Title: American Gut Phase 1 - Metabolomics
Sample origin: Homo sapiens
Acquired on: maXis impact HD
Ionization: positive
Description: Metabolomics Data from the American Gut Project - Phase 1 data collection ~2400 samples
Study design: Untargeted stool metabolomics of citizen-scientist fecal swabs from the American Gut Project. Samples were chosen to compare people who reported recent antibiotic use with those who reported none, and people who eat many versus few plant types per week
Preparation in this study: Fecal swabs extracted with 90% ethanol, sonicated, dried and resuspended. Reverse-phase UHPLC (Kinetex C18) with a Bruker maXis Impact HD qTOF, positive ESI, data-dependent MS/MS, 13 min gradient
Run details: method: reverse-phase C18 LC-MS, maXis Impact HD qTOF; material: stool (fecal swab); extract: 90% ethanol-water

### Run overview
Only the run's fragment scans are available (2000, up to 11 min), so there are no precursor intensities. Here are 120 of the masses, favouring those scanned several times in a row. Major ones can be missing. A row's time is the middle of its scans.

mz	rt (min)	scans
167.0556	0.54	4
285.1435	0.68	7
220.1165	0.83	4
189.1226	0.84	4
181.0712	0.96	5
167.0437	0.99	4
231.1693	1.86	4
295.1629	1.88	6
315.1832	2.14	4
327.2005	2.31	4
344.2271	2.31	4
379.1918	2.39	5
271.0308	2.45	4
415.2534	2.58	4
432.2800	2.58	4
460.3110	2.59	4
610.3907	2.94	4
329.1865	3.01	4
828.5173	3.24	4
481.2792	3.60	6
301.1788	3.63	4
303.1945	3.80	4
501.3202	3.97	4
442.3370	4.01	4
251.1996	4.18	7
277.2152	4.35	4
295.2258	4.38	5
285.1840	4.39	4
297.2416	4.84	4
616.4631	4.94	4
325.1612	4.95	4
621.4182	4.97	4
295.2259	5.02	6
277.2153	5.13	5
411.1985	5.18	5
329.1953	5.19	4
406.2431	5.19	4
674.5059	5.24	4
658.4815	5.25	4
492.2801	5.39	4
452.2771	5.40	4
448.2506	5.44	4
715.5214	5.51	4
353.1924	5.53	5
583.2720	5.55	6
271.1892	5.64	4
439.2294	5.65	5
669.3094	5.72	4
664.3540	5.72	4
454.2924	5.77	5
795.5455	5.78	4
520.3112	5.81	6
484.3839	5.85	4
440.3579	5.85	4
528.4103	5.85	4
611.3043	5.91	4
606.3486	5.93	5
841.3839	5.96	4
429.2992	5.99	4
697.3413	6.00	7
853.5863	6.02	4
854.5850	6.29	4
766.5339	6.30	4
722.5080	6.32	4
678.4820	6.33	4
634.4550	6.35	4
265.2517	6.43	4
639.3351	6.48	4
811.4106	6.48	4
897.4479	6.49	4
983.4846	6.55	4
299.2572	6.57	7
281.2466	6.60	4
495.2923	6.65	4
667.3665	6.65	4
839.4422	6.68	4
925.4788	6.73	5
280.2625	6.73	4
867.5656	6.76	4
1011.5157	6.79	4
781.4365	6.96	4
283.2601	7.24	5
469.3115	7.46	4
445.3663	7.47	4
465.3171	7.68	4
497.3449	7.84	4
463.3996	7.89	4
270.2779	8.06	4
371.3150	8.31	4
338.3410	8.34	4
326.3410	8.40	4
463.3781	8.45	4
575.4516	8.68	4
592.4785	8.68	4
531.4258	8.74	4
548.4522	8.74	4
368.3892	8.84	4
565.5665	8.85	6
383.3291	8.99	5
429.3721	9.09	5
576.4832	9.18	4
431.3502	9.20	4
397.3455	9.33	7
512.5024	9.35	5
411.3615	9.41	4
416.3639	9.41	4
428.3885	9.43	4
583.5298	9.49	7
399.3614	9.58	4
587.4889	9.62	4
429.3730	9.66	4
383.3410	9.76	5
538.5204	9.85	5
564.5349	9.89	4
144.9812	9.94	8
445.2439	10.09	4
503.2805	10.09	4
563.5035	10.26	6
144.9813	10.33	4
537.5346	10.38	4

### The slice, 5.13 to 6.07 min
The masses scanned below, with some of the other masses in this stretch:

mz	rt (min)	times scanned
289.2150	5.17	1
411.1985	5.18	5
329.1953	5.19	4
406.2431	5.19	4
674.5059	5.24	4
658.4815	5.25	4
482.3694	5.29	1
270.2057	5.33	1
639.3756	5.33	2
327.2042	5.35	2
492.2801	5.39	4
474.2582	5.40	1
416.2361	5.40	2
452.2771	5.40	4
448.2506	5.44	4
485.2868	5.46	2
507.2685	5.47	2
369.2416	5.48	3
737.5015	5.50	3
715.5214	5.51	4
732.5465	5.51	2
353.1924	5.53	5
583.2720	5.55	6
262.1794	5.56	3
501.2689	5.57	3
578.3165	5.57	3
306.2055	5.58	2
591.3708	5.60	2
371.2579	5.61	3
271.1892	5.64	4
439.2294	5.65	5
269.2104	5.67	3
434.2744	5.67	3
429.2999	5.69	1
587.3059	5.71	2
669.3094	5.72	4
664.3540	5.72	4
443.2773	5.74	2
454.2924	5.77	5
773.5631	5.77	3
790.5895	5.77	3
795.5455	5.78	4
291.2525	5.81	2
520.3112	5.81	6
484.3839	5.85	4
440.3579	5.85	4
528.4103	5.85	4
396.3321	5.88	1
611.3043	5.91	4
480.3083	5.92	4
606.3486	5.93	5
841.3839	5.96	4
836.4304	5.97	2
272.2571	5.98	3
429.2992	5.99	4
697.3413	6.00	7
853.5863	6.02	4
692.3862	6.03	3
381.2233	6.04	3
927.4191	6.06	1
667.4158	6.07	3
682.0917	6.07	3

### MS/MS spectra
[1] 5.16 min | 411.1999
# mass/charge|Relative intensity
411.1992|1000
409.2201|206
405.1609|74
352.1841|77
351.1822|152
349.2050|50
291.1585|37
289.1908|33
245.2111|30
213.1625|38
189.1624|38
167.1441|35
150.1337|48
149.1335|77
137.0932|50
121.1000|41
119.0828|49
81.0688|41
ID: Low-mass fragments fit 121.1000 C9H13+, 81.0688 C6H9+. Formula: undetermined. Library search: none.

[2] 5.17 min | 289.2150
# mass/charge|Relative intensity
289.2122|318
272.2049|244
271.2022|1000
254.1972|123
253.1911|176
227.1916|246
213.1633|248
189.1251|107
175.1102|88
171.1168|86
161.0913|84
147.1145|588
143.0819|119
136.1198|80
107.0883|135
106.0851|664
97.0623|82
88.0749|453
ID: Composition C19H29O2+; not identified further. Much of the strong signal is not assigned to this ion.

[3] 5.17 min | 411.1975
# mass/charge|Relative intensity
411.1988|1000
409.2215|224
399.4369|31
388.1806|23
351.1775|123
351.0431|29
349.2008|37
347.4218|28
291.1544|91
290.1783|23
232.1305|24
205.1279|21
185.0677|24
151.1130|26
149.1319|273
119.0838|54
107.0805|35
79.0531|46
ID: Low-mass fragments fit 149.1319 C11H17+, 119.0838 C9H11+, 107.0805 C3H11N2O2+, 79.0531 C6H7+. Formula: undetermined. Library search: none.

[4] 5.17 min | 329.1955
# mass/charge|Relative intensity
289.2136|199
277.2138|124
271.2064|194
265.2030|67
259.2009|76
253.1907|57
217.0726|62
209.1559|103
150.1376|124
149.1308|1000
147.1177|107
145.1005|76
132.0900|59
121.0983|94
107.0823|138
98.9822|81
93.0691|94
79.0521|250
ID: Composition C17H29O6+; not identified further. This scan alone may not settle the call. Much of the strong signal is not assigned to this ion.

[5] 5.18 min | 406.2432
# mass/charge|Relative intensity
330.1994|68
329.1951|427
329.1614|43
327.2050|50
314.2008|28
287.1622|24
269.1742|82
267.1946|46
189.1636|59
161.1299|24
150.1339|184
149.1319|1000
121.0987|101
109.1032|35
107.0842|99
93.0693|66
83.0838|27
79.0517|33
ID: Best ion formula, uncertain: C19H36NO8+. This scan alone may not settle the call.
Fragment ions:
  m/z 93.0693 C7H9+
  m/z 107.0842 C8H11+
  m/z 149.1319 C11H17+

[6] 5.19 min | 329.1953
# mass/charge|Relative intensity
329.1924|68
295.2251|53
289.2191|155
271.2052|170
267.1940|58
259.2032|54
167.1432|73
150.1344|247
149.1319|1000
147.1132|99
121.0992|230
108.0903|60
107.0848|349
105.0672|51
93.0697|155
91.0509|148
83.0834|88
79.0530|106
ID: Ion C17H29O6+, likely [M+H]+ of C17H28O6; structure open. This scan alone may not settle the call.
Fragment ions:
  m/z 79.0530 C6H7+
  m/z 93.0697 C7H9+
  m/z 107.0848 C8H11+
  m/z 121.0992 C9H13+
  m/z 149.1319 C11H17+
  m/z 267.1940 C16H27O3+ loss of CH2O3
  m/z 329.1924 C17H29O6+ (precursor)

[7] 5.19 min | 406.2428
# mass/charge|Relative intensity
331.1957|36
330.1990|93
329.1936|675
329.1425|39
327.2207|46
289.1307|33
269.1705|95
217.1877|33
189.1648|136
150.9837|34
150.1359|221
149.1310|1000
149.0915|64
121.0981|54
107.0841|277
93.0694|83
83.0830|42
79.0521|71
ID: Best ion formula, uncertain: C19H36NO8+. This scan alone may not settle the call.
Fragment ions:
  m/z 93.0694 C7H9+
  m/z 107.0841 C8H11+
  m/z 149.1310 C11H17+
  m/z 329.1936 C17H29O6+ loss of C2H7NO2

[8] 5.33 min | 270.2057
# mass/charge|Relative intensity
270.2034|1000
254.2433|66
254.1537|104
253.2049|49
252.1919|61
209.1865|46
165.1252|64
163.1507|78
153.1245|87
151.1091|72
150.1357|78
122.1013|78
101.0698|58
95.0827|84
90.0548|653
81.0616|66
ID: Ion C15H28NO3+, likely [M+H]+ of C15H27NO3; structure open.

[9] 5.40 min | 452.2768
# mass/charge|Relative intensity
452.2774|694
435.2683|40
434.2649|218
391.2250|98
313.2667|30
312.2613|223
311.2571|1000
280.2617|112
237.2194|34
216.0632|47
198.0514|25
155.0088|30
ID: Lipid: LPE 16:1 (C21H42NO7P, [M+H]+). Double-bond position and branching are not determined.
Fragment ions:
  m/z 280.2617 C18H34NO+
  m/z 434.2649 C21H41NO6P+ loss of H2O
  m/z 452.2774 C21H43NO7P+ (precursor)

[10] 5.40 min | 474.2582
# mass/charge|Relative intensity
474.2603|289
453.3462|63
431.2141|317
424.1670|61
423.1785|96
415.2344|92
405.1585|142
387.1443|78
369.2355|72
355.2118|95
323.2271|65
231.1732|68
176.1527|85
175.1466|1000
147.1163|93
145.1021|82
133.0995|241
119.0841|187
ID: Appears at about the same time as scan 9, and the two masses fit one molecule, C21H42NO7P, as [M+H]+ there and [M+Na]+ here. Tentatively the lipid LPE 16:1 (C21H42NO7P, [M+Na]+). Another ion of the same compound would help confirm this.
Fragment ions:
  m/z 119.0841 C9H11+
  m/z 133.0995 C10H13+
  m/z 147.1163 C11H15+
  m/z 175.1466 C13H19+
  m/z 231.1732 C16H23O+
  m/z 369.2355 C17H38O6P+
  m/z 431.2141 C19H37NaO7P+ loss of C2H5N
  m/z 474.2603 C21H42NNaO7P+ (precursor)

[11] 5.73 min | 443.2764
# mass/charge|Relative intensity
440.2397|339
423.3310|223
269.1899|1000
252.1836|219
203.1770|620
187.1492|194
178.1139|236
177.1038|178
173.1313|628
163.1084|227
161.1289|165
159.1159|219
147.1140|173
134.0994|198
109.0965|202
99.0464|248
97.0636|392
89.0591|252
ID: Low-mass fragments fit 173.1313 C13H17+, 159.1159 C12H15+, 89.0591 C4H9O2+. Formula: undetermined. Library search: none.

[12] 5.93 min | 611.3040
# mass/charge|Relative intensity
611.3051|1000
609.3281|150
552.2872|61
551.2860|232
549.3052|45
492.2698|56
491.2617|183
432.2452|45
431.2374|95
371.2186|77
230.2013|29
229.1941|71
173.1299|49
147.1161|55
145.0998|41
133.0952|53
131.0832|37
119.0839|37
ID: Losses from the precursor: C6H12O6 to 431.2374. Low-mass fragments fit 147.1161 C11H15+, 145.0998 C11H13+, 133.0952 C5H13N2O2+, 119.0839 C9H11+. Formula: undetermined. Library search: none.

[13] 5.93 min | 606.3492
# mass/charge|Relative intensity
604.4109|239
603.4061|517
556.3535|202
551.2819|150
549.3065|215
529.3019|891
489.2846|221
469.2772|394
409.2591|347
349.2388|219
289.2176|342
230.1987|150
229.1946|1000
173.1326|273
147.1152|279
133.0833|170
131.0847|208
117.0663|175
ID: Best ion formula, uncertain: C29H52NO12+. This scan alone may not settle the call.

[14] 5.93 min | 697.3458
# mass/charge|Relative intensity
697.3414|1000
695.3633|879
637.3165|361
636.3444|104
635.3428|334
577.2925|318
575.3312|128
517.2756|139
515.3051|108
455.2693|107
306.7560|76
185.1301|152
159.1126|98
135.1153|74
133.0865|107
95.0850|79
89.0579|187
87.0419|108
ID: Low-mass fragments fit 135.1153 C10H15+, 95.0850 C7H11+. Formula: undetermined. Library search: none.

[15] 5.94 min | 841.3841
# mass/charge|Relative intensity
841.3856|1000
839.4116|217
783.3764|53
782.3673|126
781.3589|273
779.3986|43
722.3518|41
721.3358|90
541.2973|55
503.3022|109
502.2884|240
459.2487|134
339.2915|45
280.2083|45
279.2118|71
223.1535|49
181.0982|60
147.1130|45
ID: Losses from the precursor: C2H4O2 to 781.3589. Formula: undetermined. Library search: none.

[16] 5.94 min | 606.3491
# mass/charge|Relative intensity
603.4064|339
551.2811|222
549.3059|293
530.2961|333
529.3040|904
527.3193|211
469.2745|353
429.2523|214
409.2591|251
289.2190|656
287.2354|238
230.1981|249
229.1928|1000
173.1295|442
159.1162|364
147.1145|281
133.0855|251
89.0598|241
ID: Best ion formula, uncertain: C29H52NO12+. This scan alone may not settle the call.
Fragment ions:
  m/z 89.0598 C4H9O2+
  m/z 133.0855 C6H13O3+
  m/z 159.1162 C12H15+
  m/z 229.1928 C17H25+
  m/z 287.2354 C20H31O+
  m/z 409.2591 C26H35NO3+•
  m/z 469.2745 C25H41O8+
  m/z 527.3193 C28H47O9+ loss of CH5NO3

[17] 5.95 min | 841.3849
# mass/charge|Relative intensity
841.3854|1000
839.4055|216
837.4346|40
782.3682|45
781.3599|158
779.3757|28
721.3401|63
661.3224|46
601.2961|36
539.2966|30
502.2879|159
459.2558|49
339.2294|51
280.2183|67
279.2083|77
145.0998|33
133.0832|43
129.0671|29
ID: Losses from the precursor: C2H4O2 to 781.3599. Low-mass fragments fit 145.0998 C11H13+. Formula: undetermined. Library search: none.

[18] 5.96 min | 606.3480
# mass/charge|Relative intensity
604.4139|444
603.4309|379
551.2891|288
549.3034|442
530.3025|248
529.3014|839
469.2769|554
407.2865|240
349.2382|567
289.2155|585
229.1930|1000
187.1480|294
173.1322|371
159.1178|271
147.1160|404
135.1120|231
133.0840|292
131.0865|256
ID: Best ion formula, uncertain: C29H52NO12+. This scan alone may not settle the call.

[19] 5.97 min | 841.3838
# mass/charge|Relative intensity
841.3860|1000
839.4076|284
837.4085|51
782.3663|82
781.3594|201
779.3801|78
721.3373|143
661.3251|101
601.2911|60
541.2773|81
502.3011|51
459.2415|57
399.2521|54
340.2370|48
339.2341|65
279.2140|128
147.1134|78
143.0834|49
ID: Losses from the precursor: C2H4O2 to 781.3594. Formula: undetermined. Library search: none.

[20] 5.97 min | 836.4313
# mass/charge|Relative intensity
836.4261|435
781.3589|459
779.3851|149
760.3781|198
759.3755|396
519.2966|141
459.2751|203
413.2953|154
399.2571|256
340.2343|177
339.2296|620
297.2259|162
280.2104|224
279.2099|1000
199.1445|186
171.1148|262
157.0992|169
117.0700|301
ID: Low-mass fragments fit 171.1148 C13H15+, 157.0992 C12H13+. Formula: undetermined. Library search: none.

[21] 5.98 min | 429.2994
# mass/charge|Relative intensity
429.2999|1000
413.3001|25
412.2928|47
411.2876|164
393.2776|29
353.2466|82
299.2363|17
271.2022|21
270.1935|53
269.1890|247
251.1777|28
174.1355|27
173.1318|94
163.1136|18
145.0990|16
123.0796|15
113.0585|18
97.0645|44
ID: Losses from the precursor: H2O to 411.2876, 2 H2O to 393.2776. Low-mass fragments fit 173.1318 C13H17+, 123.0796 C8H11O+, 97.0645 C6H9O+. Formula: undetermined. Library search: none.

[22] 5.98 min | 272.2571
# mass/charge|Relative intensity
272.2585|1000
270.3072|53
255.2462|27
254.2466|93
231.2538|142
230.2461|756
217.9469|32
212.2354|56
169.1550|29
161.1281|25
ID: Losses from the precursor: C2H2O to 230.2461. Candidate ion formulas, none certain: C16H34NO2+, score 0.92. The first would be C16H33NO2 as [M+H]+. If C16H34NO2+: assigned ions: 254.2466 C16H32NO+, 230.2461 C14H32NO+, 212.2354 C14H30N+. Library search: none.

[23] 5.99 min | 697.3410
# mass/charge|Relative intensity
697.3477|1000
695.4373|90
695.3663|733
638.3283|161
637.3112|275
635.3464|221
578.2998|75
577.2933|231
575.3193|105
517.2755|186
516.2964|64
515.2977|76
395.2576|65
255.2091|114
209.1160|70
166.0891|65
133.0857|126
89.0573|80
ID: Losses from the precursor: C6H12O6 to 517.2755. Formula: undetermined. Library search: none.

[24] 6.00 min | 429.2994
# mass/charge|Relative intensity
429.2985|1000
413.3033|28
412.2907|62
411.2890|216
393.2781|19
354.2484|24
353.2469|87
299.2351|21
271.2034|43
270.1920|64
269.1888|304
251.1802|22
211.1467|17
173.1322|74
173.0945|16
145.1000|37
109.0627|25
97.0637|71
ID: Composition C27H41O4+; not identified further. This scan alone may not settle the call.

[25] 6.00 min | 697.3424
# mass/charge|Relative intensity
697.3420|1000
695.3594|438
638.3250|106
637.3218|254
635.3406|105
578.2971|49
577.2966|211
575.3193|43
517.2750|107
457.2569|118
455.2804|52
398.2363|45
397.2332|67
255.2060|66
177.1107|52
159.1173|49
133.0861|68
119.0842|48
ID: Losses from the precursor: C6H12O6 to 517.2750. Low-mass fragments fit 119.0842 C9H11+. Formula: undetermined. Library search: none.

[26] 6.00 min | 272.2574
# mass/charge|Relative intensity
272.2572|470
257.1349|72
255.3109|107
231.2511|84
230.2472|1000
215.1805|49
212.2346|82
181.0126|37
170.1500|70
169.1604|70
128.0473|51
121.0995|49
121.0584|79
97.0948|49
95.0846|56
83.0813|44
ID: Composition C16H34NO2+; not identified further. This scan alone may not settle the call.

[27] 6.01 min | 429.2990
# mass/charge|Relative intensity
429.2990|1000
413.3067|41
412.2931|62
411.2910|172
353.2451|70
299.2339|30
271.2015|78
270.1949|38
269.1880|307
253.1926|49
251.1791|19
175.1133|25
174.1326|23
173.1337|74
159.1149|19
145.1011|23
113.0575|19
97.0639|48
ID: Low-mass fragments fit 174.1326 C6H16N5O+, 159.1149 C12H15+, 97.0639 C6H9O+. Formula: undetermined. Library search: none.

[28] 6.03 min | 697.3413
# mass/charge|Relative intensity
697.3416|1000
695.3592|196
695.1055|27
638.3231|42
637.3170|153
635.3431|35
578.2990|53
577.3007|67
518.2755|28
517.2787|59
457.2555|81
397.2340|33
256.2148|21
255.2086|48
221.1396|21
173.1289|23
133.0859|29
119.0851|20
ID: Losses from the precursor: C2H4O2 to 637.3170. Low-mass fragments fit 119.0851 C9H11+. Formula: undetermined. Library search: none.

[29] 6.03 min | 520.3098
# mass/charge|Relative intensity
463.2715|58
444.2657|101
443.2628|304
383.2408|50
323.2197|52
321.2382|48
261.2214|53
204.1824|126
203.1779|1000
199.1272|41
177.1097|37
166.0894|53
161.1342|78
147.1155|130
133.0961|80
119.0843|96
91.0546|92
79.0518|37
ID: Composition C25H46NO10+; not identified further. This scan alone may not settle the call.
Fragment ions:
  m/z 119.0843 C9H11+
  m/z 147.1155 C11H15+
  m/z 203.1779 C15H23+
  m/z 321.2382 C20H33O3+
  m/z 323.2197 C19H31O4+
  m/z 383.2408 C21H35O6+

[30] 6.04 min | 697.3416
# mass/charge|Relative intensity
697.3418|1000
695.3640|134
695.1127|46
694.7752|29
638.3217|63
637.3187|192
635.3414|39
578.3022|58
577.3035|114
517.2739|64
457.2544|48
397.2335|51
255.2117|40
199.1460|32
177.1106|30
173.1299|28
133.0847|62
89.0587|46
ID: Losses from the precursor: C2H4O2 to 637.3187, C6H12O6 to 517.2739. Low-mass fragments fit 133.0847 C6H13O3+, 89.0587 C4H9O2+. Formula: undetermined. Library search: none.

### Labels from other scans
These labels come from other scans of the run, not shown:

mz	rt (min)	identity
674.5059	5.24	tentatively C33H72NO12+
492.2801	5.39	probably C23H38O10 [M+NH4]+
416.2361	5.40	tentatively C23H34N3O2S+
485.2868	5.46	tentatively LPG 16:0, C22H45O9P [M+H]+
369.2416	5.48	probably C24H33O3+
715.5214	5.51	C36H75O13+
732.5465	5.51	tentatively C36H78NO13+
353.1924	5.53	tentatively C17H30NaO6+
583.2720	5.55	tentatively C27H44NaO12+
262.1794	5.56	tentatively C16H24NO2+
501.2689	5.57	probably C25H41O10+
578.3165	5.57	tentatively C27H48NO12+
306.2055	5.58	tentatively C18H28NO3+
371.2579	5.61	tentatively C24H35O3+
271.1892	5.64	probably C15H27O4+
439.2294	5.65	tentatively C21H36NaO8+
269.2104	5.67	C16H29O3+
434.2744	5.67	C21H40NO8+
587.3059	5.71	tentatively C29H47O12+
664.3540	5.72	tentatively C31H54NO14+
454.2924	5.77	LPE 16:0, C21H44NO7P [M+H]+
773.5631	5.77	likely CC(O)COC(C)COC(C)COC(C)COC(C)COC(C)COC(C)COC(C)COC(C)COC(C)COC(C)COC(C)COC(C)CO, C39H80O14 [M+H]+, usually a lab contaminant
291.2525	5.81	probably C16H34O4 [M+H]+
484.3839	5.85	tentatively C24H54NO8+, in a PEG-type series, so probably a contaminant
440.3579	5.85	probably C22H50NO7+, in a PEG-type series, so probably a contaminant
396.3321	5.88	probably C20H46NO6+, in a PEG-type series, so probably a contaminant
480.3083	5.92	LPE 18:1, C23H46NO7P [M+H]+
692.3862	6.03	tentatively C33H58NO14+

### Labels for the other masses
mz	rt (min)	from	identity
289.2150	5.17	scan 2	probably C19H29O2+ (the spectrum may be mixed)
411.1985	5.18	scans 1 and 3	not assigned
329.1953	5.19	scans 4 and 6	probably C17H28O6 [M+H]+
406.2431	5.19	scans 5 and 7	tentatively C19H36NO8+
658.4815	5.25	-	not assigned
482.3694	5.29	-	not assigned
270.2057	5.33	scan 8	probably C15H27NO3 [M+H]+
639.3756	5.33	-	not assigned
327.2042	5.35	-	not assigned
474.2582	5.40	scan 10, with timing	probably [M+Na]+ of the molecule that gives 452.2771 (LPE 16:1)
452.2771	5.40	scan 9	LPE 16:1, C21H42NO7P [M+H]+
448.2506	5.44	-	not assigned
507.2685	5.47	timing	probably [M+Na]+ of the molecule that gives 485.2868 (tentatively LPG 16:0)
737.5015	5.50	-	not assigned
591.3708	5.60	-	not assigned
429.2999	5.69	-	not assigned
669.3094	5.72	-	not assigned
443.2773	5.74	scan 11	not assigned
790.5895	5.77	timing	probably [M+NH4]+ of the molecule that gives 773.5631 (C39H80O14), usually a lab contaminant
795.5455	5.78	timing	probably [M+Na]+ of the molecule that gives 773.5631 (C39H80O14), usually a lab contaminant
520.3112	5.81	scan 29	probably C25H46NO10+
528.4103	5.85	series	likely an ethoxylated polymer, in a series with steps of C2H4O
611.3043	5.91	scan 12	not assigned
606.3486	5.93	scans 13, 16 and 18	tentatively C29H52NO12+
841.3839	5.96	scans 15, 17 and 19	not assigned
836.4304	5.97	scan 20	not assigned
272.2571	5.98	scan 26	probably C16H34NO2+
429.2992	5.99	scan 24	probably C27H41O4+
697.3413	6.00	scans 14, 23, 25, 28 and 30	not assigned
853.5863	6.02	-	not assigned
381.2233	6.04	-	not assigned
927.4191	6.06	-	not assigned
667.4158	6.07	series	likely an ethoxylated polymer, in a series with steps of C2H4O
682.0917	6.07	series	likely an ethoxylated polymer, in a series with steps of C2H4O

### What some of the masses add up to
- At 5.40 min, 2 masses probably come from one molecule, LPE 16:1 (C21H42NO7P): 452.2771 [M+H]+ and 474.2582 [M+Na]+.
- At 5.46 min, 2 masses probably come from one molecule, tentatively LPG 16:0 (C22H45O9P): 485.2868 [M+H]+ and 507.2685 [M+Na]+.
- At 5.77 min, 3 masses probably come from one molecule, likely CC(O)COC(C)COC(C)COC(C)COC(C)COC(C)COC(C)COC(C)COC(C)COC(C)COC(C)COC(C)COC(C)CO (C39H80O14), usually a lab contaminant: 773.5631 [M+H]+, 795.5455 [M+Na]+ and 790.5895 [M+NH4]+.